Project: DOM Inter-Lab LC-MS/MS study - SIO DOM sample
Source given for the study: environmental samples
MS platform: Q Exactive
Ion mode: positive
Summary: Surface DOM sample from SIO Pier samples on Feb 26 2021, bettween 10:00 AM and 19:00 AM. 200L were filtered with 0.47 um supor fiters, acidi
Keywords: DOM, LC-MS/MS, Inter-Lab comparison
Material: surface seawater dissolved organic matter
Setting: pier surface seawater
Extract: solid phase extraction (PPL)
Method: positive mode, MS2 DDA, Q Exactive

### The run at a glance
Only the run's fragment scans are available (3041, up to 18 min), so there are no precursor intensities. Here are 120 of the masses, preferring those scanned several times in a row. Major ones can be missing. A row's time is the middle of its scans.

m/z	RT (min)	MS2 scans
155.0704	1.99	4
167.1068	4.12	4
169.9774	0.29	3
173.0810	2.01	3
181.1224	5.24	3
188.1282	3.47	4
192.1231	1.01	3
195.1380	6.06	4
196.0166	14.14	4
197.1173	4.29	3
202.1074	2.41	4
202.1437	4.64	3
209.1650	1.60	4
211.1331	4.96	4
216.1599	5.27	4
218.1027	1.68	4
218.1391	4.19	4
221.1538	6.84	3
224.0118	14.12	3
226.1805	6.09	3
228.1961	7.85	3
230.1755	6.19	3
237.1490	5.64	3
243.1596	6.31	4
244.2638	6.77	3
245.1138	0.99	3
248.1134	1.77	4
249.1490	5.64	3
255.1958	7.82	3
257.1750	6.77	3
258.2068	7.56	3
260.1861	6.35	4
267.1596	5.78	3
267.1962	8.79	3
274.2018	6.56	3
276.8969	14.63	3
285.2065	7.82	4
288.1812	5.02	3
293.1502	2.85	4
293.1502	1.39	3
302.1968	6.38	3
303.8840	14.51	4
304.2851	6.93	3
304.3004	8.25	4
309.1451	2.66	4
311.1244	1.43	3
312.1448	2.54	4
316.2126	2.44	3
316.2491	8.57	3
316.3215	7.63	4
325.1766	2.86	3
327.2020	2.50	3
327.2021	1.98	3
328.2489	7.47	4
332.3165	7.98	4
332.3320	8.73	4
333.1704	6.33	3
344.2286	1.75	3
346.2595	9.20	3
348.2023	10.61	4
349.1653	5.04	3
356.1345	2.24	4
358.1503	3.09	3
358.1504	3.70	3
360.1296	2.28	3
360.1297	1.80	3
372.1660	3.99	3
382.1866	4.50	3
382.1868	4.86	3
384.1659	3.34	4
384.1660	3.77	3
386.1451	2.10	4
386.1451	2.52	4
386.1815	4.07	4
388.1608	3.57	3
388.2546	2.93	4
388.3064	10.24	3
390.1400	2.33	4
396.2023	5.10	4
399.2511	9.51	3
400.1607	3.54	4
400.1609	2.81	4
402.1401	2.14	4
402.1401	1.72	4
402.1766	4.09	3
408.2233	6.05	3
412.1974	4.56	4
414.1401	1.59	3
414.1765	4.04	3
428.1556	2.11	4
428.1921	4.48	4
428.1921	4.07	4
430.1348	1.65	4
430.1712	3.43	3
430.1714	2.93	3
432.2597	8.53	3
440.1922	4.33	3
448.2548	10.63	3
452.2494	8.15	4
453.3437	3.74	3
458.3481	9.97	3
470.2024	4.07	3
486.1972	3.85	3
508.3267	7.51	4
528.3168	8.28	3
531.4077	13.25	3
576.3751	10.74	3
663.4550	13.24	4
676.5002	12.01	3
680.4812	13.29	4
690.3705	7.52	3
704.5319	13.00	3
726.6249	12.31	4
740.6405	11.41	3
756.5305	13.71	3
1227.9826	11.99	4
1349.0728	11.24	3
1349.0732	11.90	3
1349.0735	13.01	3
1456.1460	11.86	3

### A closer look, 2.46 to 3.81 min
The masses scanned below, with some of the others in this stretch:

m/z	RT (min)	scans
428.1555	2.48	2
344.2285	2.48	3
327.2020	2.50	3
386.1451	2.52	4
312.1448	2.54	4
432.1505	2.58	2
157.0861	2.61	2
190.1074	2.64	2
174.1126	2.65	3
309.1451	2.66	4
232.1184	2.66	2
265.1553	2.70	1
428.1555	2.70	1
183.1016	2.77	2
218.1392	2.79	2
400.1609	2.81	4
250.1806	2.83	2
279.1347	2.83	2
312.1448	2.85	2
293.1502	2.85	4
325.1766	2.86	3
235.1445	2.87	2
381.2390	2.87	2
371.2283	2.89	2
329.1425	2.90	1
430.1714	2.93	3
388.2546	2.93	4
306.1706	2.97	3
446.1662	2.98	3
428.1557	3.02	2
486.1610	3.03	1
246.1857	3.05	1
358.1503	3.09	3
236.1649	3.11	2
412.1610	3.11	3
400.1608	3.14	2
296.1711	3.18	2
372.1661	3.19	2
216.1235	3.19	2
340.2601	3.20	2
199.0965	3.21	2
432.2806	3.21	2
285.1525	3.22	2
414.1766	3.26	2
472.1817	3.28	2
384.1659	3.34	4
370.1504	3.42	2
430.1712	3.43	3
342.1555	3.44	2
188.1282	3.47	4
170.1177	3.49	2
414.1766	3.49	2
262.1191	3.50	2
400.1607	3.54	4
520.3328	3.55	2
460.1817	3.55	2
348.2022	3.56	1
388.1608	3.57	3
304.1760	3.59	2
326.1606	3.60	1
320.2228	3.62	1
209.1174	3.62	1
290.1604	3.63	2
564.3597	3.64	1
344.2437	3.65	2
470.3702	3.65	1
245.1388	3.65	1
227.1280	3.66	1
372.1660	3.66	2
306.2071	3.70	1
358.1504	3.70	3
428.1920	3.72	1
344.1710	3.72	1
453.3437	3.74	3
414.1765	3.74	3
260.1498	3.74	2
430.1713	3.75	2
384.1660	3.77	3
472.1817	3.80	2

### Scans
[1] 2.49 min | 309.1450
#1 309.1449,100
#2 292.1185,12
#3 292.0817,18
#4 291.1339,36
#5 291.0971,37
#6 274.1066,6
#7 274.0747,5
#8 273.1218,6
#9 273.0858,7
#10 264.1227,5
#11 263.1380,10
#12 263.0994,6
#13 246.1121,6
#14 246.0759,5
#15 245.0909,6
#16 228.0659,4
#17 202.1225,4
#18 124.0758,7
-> Ion formula C15H21N2O5+; adduct and structure open. A better scan would help confirm this. Estimated probability 0.97.
Annotated peaks: m/z 309.1449 C15H21N2O5+ precursor | m/z 292.1185 C15H18NO5+ loss of NH3 | m/z 291.1339 C15H19N2O4+ loss of H2O | m/z 274.1066 C15H16NO4+ loss of H2O + NH3 | m/z 264.1227 C14H18NO4+ loss of CH3NO | m/z 246.1121 C14H16NO3+ loss of CH5NO2 | m/z 246.0759 C13H12NO4+ | m/z 228.0659 C13H10NO3+ | m/z 202.1225 C13H16NO+ | m/z 124.0758 C7H10NO+

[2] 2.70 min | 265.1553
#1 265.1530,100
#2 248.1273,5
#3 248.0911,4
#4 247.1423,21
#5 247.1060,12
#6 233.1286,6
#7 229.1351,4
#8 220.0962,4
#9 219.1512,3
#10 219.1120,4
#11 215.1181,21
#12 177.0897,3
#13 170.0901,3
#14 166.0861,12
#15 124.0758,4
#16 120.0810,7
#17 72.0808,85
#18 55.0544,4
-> Formula candidates: C14H21N2O3+, score 0.91. The first would be C14H20N2O3 as [M+H]+. Assuming C14H21N2O3+: fragments: 248.1273 C14H18NO3+, 233.1286 C13H17N2O2+, 220.0962 C12H14NO3+, 219.1120 C12H15N2O2+, 215.1181 C13H15N2O+, 166.0861 C9H12NO2+, 124.0758 C7H10NO+, 120.0810 C8H10N+, 72.0808 C4H10N+, 55.0544 C4H7+. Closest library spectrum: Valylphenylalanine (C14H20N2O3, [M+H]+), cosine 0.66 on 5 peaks; too weak to name it.

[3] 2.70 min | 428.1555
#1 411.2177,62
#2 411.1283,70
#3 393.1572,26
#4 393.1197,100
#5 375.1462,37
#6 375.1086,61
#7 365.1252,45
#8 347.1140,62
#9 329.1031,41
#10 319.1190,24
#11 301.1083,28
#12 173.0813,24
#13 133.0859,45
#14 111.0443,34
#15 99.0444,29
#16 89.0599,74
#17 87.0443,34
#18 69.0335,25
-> Likely formula C19H22O10 ([M+NH4]+, ion C19H26NO10+). Estimated probability 0.92.
Annotated peaks: m/z 411.1283 C19H23O10+ loss of NH3 | m/z 375.1086 C19H19O8+ loss of 2 H2O + NH3 | m/z 329.1031 C18H17O6+ | m/z 173.0813 C8H13O4+ | m/z 133.0859 C6H13O3+ | m/z 111.0443 C6H7O2+ | m/z 99.0444 C5H7O2+ | m/z 89.0599 C4H9O2+ | m/z 87.0443 C4H7O2+ | m/z 69.0335 C4H5O+

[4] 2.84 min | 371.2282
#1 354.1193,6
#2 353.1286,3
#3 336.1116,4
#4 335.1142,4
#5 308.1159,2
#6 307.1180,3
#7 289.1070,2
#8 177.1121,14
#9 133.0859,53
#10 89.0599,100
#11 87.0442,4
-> Tentatively Octaethylene glycol, OCCOCCOCCOCCOCCOCCOCCOCCO (C16H34O9, [M+H]+). Estimated probability 0.65.
Annotated peaks: m/z 177.1121 C8H17O4+ | m/z 133.0859 C6H13O3+ | m/z 89.0599 C4H9O2+
Structure candidates for C16H34O9 [M+H]+, most likely first: Octaethylene glycol, OCCOCCOCCOCCOCCOCCOCCOCCO (0.65) | not listed (0.35)

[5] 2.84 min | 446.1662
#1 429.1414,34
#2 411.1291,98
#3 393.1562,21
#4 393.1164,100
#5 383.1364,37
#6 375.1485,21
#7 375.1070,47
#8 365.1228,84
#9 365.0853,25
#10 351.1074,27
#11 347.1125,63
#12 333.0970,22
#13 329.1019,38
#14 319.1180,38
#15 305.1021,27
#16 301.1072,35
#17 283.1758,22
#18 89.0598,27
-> Likely formula C19H24O11 ([M+NH4]+, ion C19H28NO11+). Estimated probability 0.96.
Annotated peaks: m/z 411.1291 C19H23O10+ loss of H2O + NH3 | m/z 375.1070 C19H19O8+ | m/z 365.1228 C18H21O8+ | m/z 351.1074 C17H19O8+ | m/z 347.1125 C18H19O7+ | m/z 333.0970 C17H17O7+ | m/z 329.1019 C18H17O6+ | m/z 319.1180 C17H19O6+ | m/z 305.1021 C16H17O6+ | m/z 301.1072 C17H17O5+ | m/z 89.0598 C4H9O2+

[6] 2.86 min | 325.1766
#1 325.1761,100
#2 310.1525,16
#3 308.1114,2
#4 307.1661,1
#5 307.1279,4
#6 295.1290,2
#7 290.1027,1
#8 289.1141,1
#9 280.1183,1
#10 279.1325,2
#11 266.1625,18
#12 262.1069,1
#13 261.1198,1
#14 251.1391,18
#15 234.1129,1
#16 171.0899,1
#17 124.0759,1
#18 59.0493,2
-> Likely formula C16H24N2O5 ([M+H]+, ion C16H25N2O5+). Estimated probability 0.85.
Annotated peaks: m/z 325.1761 C16H25N2O5+ precursor | m/z 310.1525 C15H22N2O5+• | m/z 307.1661 C16H23N2O4+ loss of H2O | m/z 295.1290 C14H19N2O5+ loss of C2H6 | m/z 280.1183 C14H18NO5+ loss of C2H7N | m/z 266.1625 C14H22N2O3+• | m/z 262.1069 C14H16NO4+ | m/z 251.1391 C13H19N2O3+ loss of C3H6O2 | m/z 234.1129 C13H16NO3+ loss of C3H9NO2 | m/z 124.0759 C7H10NO+ | m/z 59.0493 C3H7O+
Structure candidates for C16H24N2O5 [M+H]+, most likely first: COC1=C(NC2=CCCCC2)CC(O)(CO)CC1=NCC(=O)O (in silico) (0.15) | not listed (0.85)

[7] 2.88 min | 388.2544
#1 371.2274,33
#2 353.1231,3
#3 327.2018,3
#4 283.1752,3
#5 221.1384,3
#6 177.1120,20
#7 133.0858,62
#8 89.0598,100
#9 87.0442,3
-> Appears at about the same time as scan 4, and the two masses fit one molecule, C16H34O9, as [M+H]+ there and [M+NH4]+ here. [M+NH4]+ of C16H34O9: Octaethylene glycol, OCCOCCOCCOCCOCCOCCOCCOCCO, or an isomer much like it. Estimated probability 0.94. Class: Organooxygen compounds.
Annotated peaks: m/z 371.2274 C16H35O9+ loss of NH3 | m/z 177.1120 C8H17O4+ | m/z 133.0858 C6H13O3+ | m/z 89.0598 C4H9O2+
Structure candidates for C16H34O9 [M+NH4]+, most likely first: Octaethylene glycol, OCCOCCOCCOCCOCCOCCOCCOCCO (0.46) | not listed (0.54)

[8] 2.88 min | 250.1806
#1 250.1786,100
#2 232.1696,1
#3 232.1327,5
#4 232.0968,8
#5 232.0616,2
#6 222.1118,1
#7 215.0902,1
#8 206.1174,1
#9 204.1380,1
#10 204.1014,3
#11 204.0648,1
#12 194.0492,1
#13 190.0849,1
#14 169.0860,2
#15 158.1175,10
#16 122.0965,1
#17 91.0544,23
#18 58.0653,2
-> Low-mass fragments fit 158.1175 C8H16NO2+, 91.0544 C7H7+, 58.0653 C3H8N+. Often a marker: 91.0544 (benzyl or tropylium); isomers are possible.

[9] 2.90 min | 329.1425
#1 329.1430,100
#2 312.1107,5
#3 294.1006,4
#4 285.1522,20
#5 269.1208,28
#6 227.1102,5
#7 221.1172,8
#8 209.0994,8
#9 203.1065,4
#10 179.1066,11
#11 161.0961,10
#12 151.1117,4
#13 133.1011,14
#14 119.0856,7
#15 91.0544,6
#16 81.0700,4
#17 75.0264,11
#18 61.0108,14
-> Neutral losses: CO2 to 285.1522, C2H4O2 to 269.1208. Formula candidates: C16H25O5S+, score 0.69. Assuming C16H25O5S+: assigned product ions: 285.1522 C15H25O3S+, 269.1208 C14H21O3S+, 227.1102 C12H19O2S+, 221.1172 C13H17O3+, 209.0994 C12H17OS+, 203.1065 C13H15O2+, 179.1066 C11H15O2+, 161.0961 C11H13O+, 151.1117 C10H15O+, 133.1011 C10H13+, 119.0856 C9H11+, 91.0544 C7H7+, 81.0700 C6H9+, 75.0264 C3H7S+, 61.0108 C2H5S+.

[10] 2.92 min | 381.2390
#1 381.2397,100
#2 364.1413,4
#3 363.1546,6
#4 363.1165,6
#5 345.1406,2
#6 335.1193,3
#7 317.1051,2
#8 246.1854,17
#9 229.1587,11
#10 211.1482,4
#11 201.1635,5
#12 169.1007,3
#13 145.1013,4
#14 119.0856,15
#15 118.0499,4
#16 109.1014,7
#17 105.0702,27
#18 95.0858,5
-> Formula candidates: C20H33N2O5+, score 0.54. The first would be C20H32N2O5 as [M+H]+. Assuming C20H33N2O5+: fragments: 246.1854 C16H24NO+, 229.1587 C16H21O+, 201.1635 C15H21+, 169.1007 C13H13+, 145.1013 C11H13+, 119.0856 C9H11+, 118.0499 C4H8NO3+, 109.1014 C8H13+, 105.0702 C8H9+, 95.0858 C7H11+.

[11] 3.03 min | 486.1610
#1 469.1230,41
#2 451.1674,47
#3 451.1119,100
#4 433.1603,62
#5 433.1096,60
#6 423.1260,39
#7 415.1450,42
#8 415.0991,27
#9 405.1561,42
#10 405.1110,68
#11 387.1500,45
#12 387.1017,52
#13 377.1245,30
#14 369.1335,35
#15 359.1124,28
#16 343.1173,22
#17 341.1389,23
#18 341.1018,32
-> Ion formula C21H28NO12+; adduct and structure open.

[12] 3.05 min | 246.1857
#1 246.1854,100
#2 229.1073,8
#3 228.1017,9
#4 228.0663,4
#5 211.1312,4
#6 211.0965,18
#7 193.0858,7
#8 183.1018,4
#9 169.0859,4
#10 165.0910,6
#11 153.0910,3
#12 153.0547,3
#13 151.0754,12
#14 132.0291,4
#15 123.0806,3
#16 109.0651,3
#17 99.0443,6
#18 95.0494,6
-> Tentative composition C16H24NO+.

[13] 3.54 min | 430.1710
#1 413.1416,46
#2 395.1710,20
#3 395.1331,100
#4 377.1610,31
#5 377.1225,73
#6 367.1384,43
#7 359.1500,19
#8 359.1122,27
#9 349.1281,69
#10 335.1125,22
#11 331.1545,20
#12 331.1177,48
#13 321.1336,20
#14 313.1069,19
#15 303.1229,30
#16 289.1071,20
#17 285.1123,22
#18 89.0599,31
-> Likely formula C19H24O10 ([M+NH4]+, ion C19H28NO10+). Estimated probability 0.97.
Annotated peaks: m/z 395.1331 C19H23O9+ loss of H2O + NH3 | m/z 377.1225 C19H21O8+ loss of 2 H2O + NH3 | m/z 367.1384 C18H23O8+ loss of CH5NO2 | m/z 359.1122 C19H19O7+ | m/z 349.1281 C18H21O7+ | m/z 335.1125 C17H19O7+ | m/z 331.1177 C18H19O6+ | m/z 321.1336 C17H21O6+ | m/z 313.1069 C18H17O5+ | m/z 303.1229 C17H19O5+ | m/z 289.1071 C16H17O5+ | m/z 285.1123 C17H17O4+ | m/z 89.0599 C4H9O2+

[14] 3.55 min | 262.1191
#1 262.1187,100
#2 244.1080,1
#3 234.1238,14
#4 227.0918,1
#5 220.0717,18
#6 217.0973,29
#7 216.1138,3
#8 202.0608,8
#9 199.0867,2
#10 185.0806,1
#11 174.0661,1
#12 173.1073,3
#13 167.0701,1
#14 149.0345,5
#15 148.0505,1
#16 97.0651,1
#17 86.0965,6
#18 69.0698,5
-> C13H15N3O3, seen as [M+H]+. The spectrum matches Imazapyr, CC(C)C1(C)N=C(c2ncccc2C(=O)O)NC1=O (MSI level 2). A positional isomer or stereoisomer could give the same spectrum.
Annotated peaks: m/z 262.1187 C13H16N3O3+ precursor | m/z 244.1080 C13H14N3O2+ loss of H2O | m/z 234.1238 C12H16N3O2+ loss of CO | m/z 220.0717 C10H10N3O3+ loss of C3H6 | m/z 217.0973 C12H13N2O2+ loss of CH3NO | m/z 216.1138 C12H14N3O+ loss of CH2O2 | m/z 202.0608 C10H8N3O2+ loss of C3H8O | m/z 199.0867 C12H11N2O+ loss of CH5NO2 | m/z 174.0661 C9H8N3O+ loss of C4H8O2 | m/z 173.1073 C11H13N2+ loss of C2H3NO3 | m/z 149.0345 C7H5N2O2+ | m/z 148.0505 C7H6N3O+ | m/z 97.0651 C6H9O+ | m/z 86.0965 C5H12N+ | m/z 69.0698 C5H9+

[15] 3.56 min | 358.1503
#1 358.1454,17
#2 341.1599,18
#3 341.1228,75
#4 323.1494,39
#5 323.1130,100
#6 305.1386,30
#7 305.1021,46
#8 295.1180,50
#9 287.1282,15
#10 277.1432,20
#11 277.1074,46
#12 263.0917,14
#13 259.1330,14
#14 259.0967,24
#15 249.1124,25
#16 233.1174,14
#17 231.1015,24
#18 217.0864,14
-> Likely formula C16H20O8 ([M+NH4]+, ion C16H24NO8+). Estimated probability 0.97.
Annotated peaks: m/z 341.1228 C16H21O8+ loss of NH3 | m/z 323.1130 C16H19O7+ loss of H2O + NH3 | m/z 305.1021 C16H17O6+ loss of 2 H2O + NH3 | m/z 295.1180 C15H19O6+ loss of CH5NO2 | m/z 277.1074 C15H17O5+ | m/z 263.0917 C14H15O5+ | m/z 259.0967 C15H15O4+ | m/z 249.1124 C14H17O4+ | m/z 233.1174 C14H17O3+ | m/z 231.1015 C14H15O3+ | m/z 217.0864 C13H13O3+

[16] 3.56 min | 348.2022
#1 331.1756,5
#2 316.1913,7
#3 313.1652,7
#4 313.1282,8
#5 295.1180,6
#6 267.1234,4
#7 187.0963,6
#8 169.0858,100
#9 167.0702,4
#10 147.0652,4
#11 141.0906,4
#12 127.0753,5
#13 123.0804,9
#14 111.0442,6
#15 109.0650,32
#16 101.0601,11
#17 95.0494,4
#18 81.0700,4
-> Likely formula C16H26O7 ([M+NH4]+, ion C16H30NO7+). Estimated probability 0.94.
Annotated peaks: m/z 331.1756 C16H27O7+ loss of NH3 | m/z 313.1652 C16H25O6+ loss of H2O + NH3 | m/z 187.0963 C9H15O4+ | m/z 169.0858 C9H13O3+ | m/z 167.0702 C9H11O3+ | m/z 127.0753 C7H11O2+ | m/z 111.0442 C6H7O2+ | m/z 109.0650 C7H9O+ | m/z 101.0601 C5H9O2+

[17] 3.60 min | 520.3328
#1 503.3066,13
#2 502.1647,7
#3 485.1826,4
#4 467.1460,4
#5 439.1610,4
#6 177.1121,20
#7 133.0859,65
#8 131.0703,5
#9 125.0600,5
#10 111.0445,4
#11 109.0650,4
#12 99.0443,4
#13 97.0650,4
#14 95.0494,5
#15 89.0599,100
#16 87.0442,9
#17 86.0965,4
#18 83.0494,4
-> Level 3: C22H46O12 | [M+NH4]+ | undecaethylene glycol or isomer | C(COCCOCCOCCOCCO)OCCOCCOCCOCCOCCOCCO. Belongs to Organic oxygen compounds > Organooxygen compounds.
Annotated peaks: m/z 503.3066 C22H47O12+ loss of NH3 | m/z 177.1121 C8H17O4+ | m/z 133.0859 C6H13O3+ | m/z 131.0703 C6H11O3+ | m/z 89.0599 C4H9O2+ | m/z 87.0442 C4H7O2+

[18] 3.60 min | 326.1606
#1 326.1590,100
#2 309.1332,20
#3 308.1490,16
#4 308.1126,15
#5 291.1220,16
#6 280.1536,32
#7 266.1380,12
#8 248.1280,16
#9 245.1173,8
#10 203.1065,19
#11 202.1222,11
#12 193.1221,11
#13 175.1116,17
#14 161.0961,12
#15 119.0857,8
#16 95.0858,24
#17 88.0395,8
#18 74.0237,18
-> Ion formula C16H24NO6+; adduct and structure open. Estimated probability 1.00. Class: Carboxylic acids and derivatives.
Annotated peaks: m/z 326.1590 C16H24NO6+ precursor | m/z 309.1332 C16H21O6+ loss of NH3 | m/z 308.1490 C16H22NO5+ loss of H2O | m/z 291.1220 C16H19O5+ loss of H2O + NH3 | m/z 280.1536 C15H22NO4+ loss of CH2O2 | m/z 266.1380 C14H20NO4+ loss of C2H4O2 | m/z 248.1280 C14H18NO3+ loss of C2H6O3 | m/z 245.1173 C15H17O3+ | m/z 203.1065 C13H15O2+ | m/z 202.1222 C13H16NO+ | m/z 193.1221 C12H17O2+ | m/z 175.1116 C12H15O+ | m/z 161.0961 C11H13O+ | m/z 119.0857 C9H11+ | m/z 95.0858 C7H11+ | m/z 88.0395 C3H6NO2+ | m/z 74.0237 C2H4NO2+

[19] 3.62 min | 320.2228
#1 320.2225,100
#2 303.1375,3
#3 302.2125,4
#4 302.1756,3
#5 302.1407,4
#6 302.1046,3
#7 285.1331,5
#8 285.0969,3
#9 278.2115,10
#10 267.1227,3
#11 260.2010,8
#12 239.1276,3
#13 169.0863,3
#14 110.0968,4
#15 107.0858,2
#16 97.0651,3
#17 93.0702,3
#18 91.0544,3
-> Ion formula C19H30NO3+; adduct and structure open. Estimated probability 0.99.
Annotated peaks: m/z 320.2225 C19H30NO3+ precursor | m/z 302.2125 C19H28NO2+ loss of H2O | m/z 278.2115 C17H28NO2+ loss of C2H2O | m/z 260.2010 C17H26NO+ loss of C2H4O2 | m/z 169.0863 C9H13O3+ | m/z 110.0968 C7H12N+ | m/z 107.0858 C8H11+ | m/z 97.0651 C6H9O+ | m/z 93.0702 C7H9+ | m/z 91.0544 C7H7+
Structure candidates, most likely first: formestane, CC12CCC3C(CCC4=C(O)C(=O)CCC43C)C1CCC2=O as [M+NH4]+ (0.08) | CCCC1(O)C(CC=C(C)CC=CC(C)C)=NC(=O)C(C)=C1O as [M+H]+ (0.06) | CC12CCC(=O)C=C1CCC1C2CCC2(C)C(=O)CCC12O as [M+NH4]+ (0.04) | not listed (0.82)

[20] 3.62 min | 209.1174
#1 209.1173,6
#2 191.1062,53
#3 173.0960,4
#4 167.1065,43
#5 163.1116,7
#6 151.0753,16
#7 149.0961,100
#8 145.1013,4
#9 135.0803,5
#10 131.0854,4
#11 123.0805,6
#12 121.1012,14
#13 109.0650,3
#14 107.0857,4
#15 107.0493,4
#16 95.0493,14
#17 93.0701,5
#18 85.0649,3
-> Ion formula C12H17O3+; adduct and structure open. Estimated probability 1.00.
Annotated peaks: m/z 209.1173 C12H17O3+ precursor | m/z 191.1062 C12H15O2+ loss of H2O | m/z 167.1065 C10H15O2+ loss of C2H2O | m/z 163.1116 C11H15O+ loss of CH2O2 | m/z 151.0753 C9H11O2+ loss of C3H6O | m/z 149.0961 C10H13O+ loss of C2H4O2 | m/z 135.0803 C9H11O+ loss of C3H6O2 | m/z 95.0493 C6H7O+ | m/z 93.0701 C7H9+

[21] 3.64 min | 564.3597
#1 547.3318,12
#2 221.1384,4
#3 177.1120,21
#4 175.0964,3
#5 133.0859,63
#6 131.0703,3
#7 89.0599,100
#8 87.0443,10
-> dodecaethylene glycol, C24H50O13, [M+NH4]+, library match (level 2). SMILES OCCOCCOCCOCCOCCOCCOCCOCCOCCOCCOCCOCCO Regioisomers cannot be ruled out by MS2. Compound class: Organic oxygen compounds > Organooxygen compounds.
Annotated peaks: m/z 547.3318 C24H51O13+ loss of NH3 | m/z 221.1384 C10H21O5+ from *CCOCCOCCOCCOCCO | m/z 177.1120 C8H17O4+ from *CCOCCOCCOCCO | m/z 175.0964 C8H15O4+ | m/z 133.0859 C6H13O3+ from *CCOCCOCCO | m/z 131.0703 C6H11O3+ | m/z 89.0599 C4H9O2+ from *CCOCCO | m/z 87.0443 C4H7O2+

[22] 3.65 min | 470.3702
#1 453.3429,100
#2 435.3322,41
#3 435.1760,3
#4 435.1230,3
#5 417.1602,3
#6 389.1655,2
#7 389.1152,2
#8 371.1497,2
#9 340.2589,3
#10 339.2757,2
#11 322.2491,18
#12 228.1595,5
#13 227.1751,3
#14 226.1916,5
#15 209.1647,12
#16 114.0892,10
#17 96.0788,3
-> Tentatively O=C1CCCCCNC(=O)CCCCCNC(=O)CCCCCNC(=O)CCCCCN1 (C24H44N4O4, [M+NH4]+). Estimated probability 0.62. Class: Lactams.
Annotated peaks: m/z 453.3429 C24H45N4O4+ loss of NH3 | m/z 435.3322 C24H43N4O3+ loss of H2O + NH3 | m/z 322.2491 C18H32N3O2+ | m/z 228.1595 C12H22NO3+ | m/z 226.1916 C12H24N3O+ | m/z 209.1647 C12H21N2O+
Structure candidates for C24H44N4O4 [M+NH4]+, most likely first: O=C1CCCCCNC(=O)CCCCCNC(=O)CCCCCNC(=O)CCCCCN1 (0.62) | not listed (0.38)

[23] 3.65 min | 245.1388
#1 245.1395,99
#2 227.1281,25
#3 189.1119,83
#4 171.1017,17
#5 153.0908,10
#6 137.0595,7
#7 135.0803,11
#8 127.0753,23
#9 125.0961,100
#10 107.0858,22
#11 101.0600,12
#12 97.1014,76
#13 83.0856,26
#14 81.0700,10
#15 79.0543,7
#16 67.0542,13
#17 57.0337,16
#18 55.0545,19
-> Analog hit: Diethyl 2-methyl-3-oxosuccinate | CCOC(=O)C(=O)C(C)C(=O)OCC | [M+H]+ | delta +42.0470 | +C3H6. 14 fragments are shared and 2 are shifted. Likely C12H20O5, observed as [M+H]+. The link is tentative.
Annotated peaks: m/z 245.1395 C12H21O5+ precursor | m/z 189.1119 C9H17O4+ loss of C3H4O | m/z 171.1017 C9H15O3+ loss of C3H6O2 | m/z 153.0908 C9H13O2+ loss of C3H8O3 | m/z 135.0803 C9H11O+ | m/z 125.0961 C8H13O+ | m/z 107.0858 C8H11+ | m/z 97.1014 C7H13+ | m/z 83.0856 C6H11+ | m/z 81.0700 C6H9+ | m/z 79.0543 C6H7+ | m/z 67.0542 C5H7+ | m/z 57.0337 C3H5O+ | m/z 55.0545 C4H7+

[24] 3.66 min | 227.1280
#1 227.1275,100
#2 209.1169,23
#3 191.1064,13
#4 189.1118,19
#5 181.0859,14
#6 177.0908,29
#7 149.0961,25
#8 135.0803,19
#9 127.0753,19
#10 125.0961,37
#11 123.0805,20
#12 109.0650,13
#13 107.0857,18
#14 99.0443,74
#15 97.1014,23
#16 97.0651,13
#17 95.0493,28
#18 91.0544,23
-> Appears at about the same time as scan 23, and together they fit one molecule, C12H20O5, as [M+H]+ there and [M+H-H2O]+ here. So this ion is probably C12H19O4+.
Annotated peaks: m/z 227.1275 C12H19O4+ precursor | m/z 209.1169 C12H17O3+ loss of H2O | m/z 191.1064 C12H15O2+ loss of 2 H2O | m/z 189.1118 C9H17O4+ loss of C3H2 | m/z 181.0859 C10H13O3+ loss of C2H6O | m/z 177.0908 C11H13O2+ | m/z 149.0961 C10H13O+ loss of C2H6O3 | m/z 135.0803 C9H11O+ loss of C3H8O3 | m/z 127.0753 C7H11O2+ | m/z 125.0961 C8H13O+ | m/z 109.0650 C7H9O+ | m/z 107.0857 C8H11+ | m/z 99.0443 C5H7O2+ | m/z 97.1014 C7H13+ | m/z 97.0651 C6H9O+ | m/z 95.0493 C6H7O+ | m/z 91.0544 C7H7+

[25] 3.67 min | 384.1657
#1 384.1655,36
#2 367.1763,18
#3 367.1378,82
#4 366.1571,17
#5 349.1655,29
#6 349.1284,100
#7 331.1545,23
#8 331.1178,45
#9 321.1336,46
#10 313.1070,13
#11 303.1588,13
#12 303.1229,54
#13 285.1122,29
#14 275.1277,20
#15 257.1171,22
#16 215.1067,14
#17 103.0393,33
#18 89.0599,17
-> Ion formula C18H26NO8+; adduct and structure open. Estimated probability 1.00.
Annotated peaks: m/z 384.1655 C18H26NO8+ precursor | m/z 367.1378 C18H23O8+ loss of NH3 | m/z 349.1284 C18H21O7+ loss of H2O + NH3 | m/z 331.1178 C18H19O6+ loss of 2 H2O + NH3 | m/z 321.1336 C17H21O6+ loss of CH5NO2 | m/z 313.1070 C18H17O5+ | m/z 303.1229 C17H19O5+ | m/z 285.1122 C17H17O4+ | m/z 275.1277 C16H19O4+ | m/z 257.1171 C16H17O3+ | m/z 215.1067 C14H15O2+ | m/z 103.0393 C4H7O3+ | m/z 89.0599 C4H9O2+

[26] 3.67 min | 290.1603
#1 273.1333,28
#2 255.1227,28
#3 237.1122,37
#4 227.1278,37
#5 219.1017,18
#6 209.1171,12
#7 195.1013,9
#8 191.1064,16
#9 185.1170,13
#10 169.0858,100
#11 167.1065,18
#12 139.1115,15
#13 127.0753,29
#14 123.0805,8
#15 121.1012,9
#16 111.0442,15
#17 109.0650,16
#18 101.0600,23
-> Ion formula C13H24NO6+; adduct and structure open. Estimated probability 0.99.
Annotated peaks: m/z 273.1333 C13H21O6+ loss of NH3 | m/z 255.1227 C13H19O5+ loss of H2O + NH3 | m/z 237.1122 C13H17O4+ loss of 2 H2O + NH3 | m/z 227.1278 C12H19O4+ loss of CH5NO2 | m/z 219.1017 C13H15O3+ | m/z 209.1171 C12H17O3+ | m/z 195.1013 C11H15O3+ | m/z 191.1064 C12H15O2+ | m/z 185.1170 C10H17O3+ | m/z 169.0858 C9H13O3+ | m/z 167.1065 C10H15O2+ | m/z 139.1115 C9H15O+ | m/z 127.0753 C7H11O2+ | m/z 111.0442 C6H7O2+ | m/z 109.0650 C7H9O+ | m/z 101.0600 C5H9O2+

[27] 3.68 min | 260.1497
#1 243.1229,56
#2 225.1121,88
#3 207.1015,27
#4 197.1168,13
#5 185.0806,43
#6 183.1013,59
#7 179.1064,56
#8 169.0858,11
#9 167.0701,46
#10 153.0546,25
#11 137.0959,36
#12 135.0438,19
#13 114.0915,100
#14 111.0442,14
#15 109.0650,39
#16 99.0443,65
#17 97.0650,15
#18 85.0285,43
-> Level 3: CAR 5:1;O | C12H21NO5 | [M+H]+. Only the carbons, unsaturation and extra oxygens of the chain are known.
Annotated peaks: m/z 243.1229 C12H19O5+ loss of NH3 | m/z 225.1121 C12H17O4+ loss of H2O + NH3 | m/z 207.1015 C12H15O3+ loss of 2 H2O + NH3 | m/z 197.1168 C11H17O3+ loss of CH5NO2 | m/z 185.0806 C9H13O4+ loss of C3H9NO | m/z 183.1013 C10H15O3+ loss of C2H7NO2 | m/z 179.1064 C11H15O2+ | m/z 169.0858 C9H13O3+ loss of C3H9NO2 | m/z 167.0701 C9H11O3+ | m/z 137.0959 C9H13O+ | m/z 135.0438 C8H7O2+ | m/z 114.0915 C6H12NO+ | m/z 111.0442 C6H7O2+ | m/z 109.0650 C7H9O+ | m/z 99.0443 C5H7O2+ | m/z 97.0650 C6H9O+ | m/z 85.0285 C4H5O2+

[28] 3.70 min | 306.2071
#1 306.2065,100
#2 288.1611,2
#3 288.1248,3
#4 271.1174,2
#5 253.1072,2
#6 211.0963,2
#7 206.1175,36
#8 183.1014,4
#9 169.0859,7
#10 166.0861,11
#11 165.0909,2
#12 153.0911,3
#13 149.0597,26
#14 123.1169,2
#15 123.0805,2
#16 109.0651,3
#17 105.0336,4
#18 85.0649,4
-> Likely formula C18H27NO3 ([M+H]+, ion C18H28NO3+). Estimated probability 0.94. Class: Benzene and substituted derivatives.
Annotated peaks: m/z 306.2065 C18H28NO3+ precursor | m/z 206.1175 C12H16NO2+ | m/z 183.1014 C10H15O3+ | m/z 169.0859 C9H13O3+ | m/z 166.0861 C9H12NO2+ | m/z 165.0909 C10H13O2+ | m/z 153.0911 C9H13O2+ | m/z 149.0597 C9H9O2+ | m/z 123.1169 C9H15+ | m/z 109.0651 C7H9O+ | m/z 105.0336 C7H5O+ | m/z 85.0649 C5H9O+
Structure candidates for C18H27NO3 [M+H]+, most likely first: CC1(C)CC(O)CC(C)(C)N1CCOC(=O)c1ccccc1 (in silico) (0.20) | not listed (0.80)

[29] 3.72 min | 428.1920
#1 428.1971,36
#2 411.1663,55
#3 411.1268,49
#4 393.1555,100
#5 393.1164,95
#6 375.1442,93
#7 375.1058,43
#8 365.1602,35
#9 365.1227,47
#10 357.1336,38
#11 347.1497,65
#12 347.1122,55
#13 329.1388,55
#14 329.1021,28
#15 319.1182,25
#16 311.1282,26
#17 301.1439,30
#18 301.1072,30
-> Likely formula C20H26O9 ([M+NH4]+, ion C20H30NO9+). Estimated probability 0.97.
Annotated peaks: m/z 411.1663 C20H27O9+ loss of NH3 | m/z 393.1555 C20H25O8+ loss of H2O + NH3 | m/z 375.1442 C20H23O7+ loss of 2 H2O + NH3 | m/z 365.1602 C19H25O7+ loss of CH5NO2 | m/z 365.1227 C18H21O8+ | m/z 357.1336 C20H21O6+ | m/z 347.1497 C19H23O6+ | m/z 347.1122 C18H19O7+ | m/z 329.1388 C19H21O5+ | m/z 329.1021 C18H17O6+ | m/z 319.1182 C17H19O6+ | m/z 311.1282 C19H19O4+ | m/z 301.1439 C18H21O4+ | m/z 301.1072 C17H17O5+

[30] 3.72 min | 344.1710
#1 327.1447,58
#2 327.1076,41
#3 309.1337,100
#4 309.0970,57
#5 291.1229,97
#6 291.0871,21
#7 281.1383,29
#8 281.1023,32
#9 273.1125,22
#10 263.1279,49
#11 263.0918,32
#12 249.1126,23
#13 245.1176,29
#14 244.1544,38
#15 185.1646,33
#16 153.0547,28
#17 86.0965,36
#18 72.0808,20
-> Ion formula C16H26NO7+; adduct and structure open. Estimated probability 1.00.
Annotated peaks: m/z 327.1447 C16H23O7+ loss of NH3 | m/z 309.1337 C16H21O6+ loss of H2O + NH3 | m/z 291.1229 C16H19O5+ loss of 2 H2O + NH3 | m/z 281.1383 C15H21O5+ loss of CH5NO2 | m/z 281.1023 C14H17O6+ | m/z 273.1125 C16H17O4+ | m/z 263.1279 C15H19O4+ | m/z 263.0918 C14H15O5+ | m/z 249.1126 C14H17O4+ | m/z 245.1176 C15H17O3+ | m/z 244.1544 C12H22NO4+ | m/z 153.0547 C8H9O3+

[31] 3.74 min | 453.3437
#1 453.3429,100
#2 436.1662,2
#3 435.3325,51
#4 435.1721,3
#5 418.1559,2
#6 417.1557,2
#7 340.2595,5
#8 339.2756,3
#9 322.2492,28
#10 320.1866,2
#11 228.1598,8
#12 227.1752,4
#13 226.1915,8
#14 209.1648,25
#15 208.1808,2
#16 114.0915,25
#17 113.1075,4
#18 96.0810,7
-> Elutes with scan 22, and the two masses fit one molecule, C24H44N4O4, as [M+NH4]+ there and [M+H]+ here. So this ion is probably C24H45N4O4+.
Annotated peaks: m/z 453.3429 C24H45N4O4+ precursor | m/z 435.3325 C24H43N4O3+ loss of H2O | m/z 340.2595 C18H34N3O3+ | m/z 339.2756 C18H35N4O2+ | m/z 322.2492 C18H32N3O2+ | m/z 228.1598 C12H22NO3+ | m/z 227.1752 C12H23N2O2+ | m/z 226.1915 C12H24N3O+ | m/z 209.1648 C12H21N2O+ | m/z 114.0915 C6H12NO+ | m/z 113.1075 C6H13N2+ | m/z 96.0810 C6H10N+

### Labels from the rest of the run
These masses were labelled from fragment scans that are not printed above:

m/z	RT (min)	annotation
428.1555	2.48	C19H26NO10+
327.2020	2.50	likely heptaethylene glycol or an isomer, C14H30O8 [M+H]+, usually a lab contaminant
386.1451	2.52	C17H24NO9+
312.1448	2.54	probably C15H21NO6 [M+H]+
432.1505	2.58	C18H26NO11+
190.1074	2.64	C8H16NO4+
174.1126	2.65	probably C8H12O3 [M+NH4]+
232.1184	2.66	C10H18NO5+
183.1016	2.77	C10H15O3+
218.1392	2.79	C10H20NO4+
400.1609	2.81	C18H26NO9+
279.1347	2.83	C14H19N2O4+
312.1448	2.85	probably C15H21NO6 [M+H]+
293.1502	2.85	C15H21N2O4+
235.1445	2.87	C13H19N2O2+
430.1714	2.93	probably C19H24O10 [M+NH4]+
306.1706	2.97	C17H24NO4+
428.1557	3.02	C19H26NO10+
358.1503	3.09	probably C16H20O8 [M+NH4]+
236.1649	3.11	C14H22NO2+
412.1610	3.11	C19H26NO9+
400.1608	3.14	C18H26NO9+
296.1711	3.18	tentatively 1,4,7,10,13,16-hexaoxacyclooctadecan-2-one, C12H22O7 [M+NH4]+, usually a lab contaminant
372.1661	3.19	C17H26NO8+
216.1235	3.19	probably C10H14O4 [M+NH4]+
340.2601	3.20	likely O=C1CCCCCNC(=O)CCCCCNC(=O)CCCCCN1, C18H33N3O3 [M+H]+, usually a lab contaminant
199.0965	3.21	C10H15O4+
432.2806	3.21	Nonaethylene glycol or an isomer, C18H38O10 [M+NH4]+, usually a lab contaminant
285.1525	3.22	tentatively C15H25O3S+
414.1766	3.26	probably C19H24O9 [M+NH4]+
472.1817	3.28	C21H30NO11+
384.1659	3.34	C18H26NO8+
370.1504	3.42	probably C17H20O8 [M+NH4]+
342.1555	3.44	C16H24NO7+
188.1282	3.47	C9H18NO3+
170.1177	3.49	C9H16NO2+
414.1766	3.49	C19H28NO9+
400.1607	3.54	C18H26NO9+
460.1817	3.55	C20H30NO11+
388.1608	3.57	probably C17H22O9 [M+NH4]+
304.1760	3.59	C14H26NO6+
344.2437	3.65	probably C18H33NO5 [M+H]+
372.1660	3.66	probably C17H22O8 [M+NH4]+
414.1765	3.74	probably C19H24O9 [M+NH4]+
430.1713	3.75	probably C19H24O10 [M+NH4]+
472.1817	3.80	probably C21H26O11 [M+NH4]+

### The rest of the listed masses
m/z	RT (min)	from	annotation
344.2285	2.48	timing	probably [M+NH4]+ of the molecule that gives 327.2020 (likely heptaethylene glycol or an isomer), usually a lab contaminant
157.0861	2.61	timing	probably [M+H]+ of the molecule that gives 174.1126 (C8H12O3)
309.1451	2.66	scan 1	probably C15H21N2O5+
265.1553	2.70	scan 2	unassigned
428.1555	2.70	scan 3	probably C19H22O10 [M+NH4]+
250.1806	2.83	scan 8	unassigned
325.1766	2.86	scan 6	probably C16H24N2O5 [M+H]+
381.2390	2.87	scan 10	unassigned
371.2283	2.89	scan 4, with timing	probably [M+H]+ of the molecule that gives 388.2546 (Octaethylene glycol or an isomer), usually a lab contaminant
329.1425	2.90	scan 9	unassigned
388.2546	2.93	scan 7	Octaethylene glycol or an isomer, C16H34O9 [M+NH4]+, usually a lab contaminant
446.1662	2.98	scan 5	probably C19H24O11 [M+NH4]+
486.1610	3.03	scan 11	probably C21H28NO12+
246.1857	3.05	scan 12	tentatively C16H24NO+
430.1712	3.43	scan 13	probably C19H24O10 [M+NH4]+
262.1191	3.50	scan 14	putatively Imazapyr, C13H15N3O3 [M+H]+
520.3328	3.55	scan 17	tentatively undecaethylene glycol or an isomer, C22H46O12 [M+NH4]+, usually a lab contaminant
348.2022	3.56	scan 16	probably C16H26O7 [M+NH4]+
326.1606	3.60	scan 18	C16H24NO6+
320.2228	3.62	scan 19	C19H30NO3+
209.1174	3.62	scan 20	C12H17O3+
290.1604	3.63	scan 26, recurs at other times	C13H24NO6+ (perhaps background, or a peak's tail)
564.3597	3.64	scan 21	putatively dodecaethylene glycol, C24H50O13 [M+NH4]+, usually a lab contaminant
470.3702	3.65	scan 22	tentatively O=C1CCCCCNC(=O)CCCCCNC(=O)CCCCCNC(=O)CCCCCN1, C24H44N4O4 [M+NH4]+, usually a lab contaminant
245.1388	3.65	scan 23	probably C12H20O5 [M+H]+
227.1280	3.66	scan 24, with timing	probably [M+H-H2O]+ of the molecule that gives 245.1388 (C12H20O5)
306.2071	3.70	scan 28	probably C18H27NO3 [M+H]+
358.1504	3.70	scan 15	probably C16H20O8 [M+NH4]+
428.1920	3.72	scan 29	probably C20H26O9 [M+NH4]+
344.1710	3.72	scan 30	C16H26NO7+
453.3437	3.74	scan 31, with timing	probably [M+H]+ of the molecule that gives 470.3702 (tentatively O=C1CCCCCNC(=O)CCCCCNC(=O)CCCCCNC(=O)CCCCCN1), usually a lab contaminant
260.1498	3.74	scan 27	CAR 5:1;O, C12H21NO5 [M+H]+
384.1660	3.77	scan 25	C18H26NO8+

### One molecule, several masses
- At 2.50 min, 2 masses probably come from one molecule, likely heptaethylene glycol or an isomer (C14H30O8), usually a lab contaminant: 327.2020 [M+H]+ and 344.2285 [M+NH4]+.
- At 2.65 min, 2 masses probably come from one molecule, C8H12O3: 174.1126 [M+NH4]+ and 157.0861 [M+H]+.
- At 2.93 min, 2 masses probably come from one molecule, Octaethylene glycol or an isomer (C16H34O9), usually a lab contaminant: 388.2546 [M+NH4]+ and 371.2283 [M+H]+.
- At 3.65 min, 2 masses probably come from one molecule, tentatively O=C1CCCCCNC(=O)CCCCCNC(=O)CCCCCNC(=O)CCCCCN1 (C24H44N4O4), usually a lab contaminant: 470.3702 [M+NH4]+ and 453.3437 [M+H]+.
- At 3.65 min, 2 masses probably come from one molecule, C12H20O5: 245.1388 [M+H]+ and 227.1280 [M+H-H2O]+.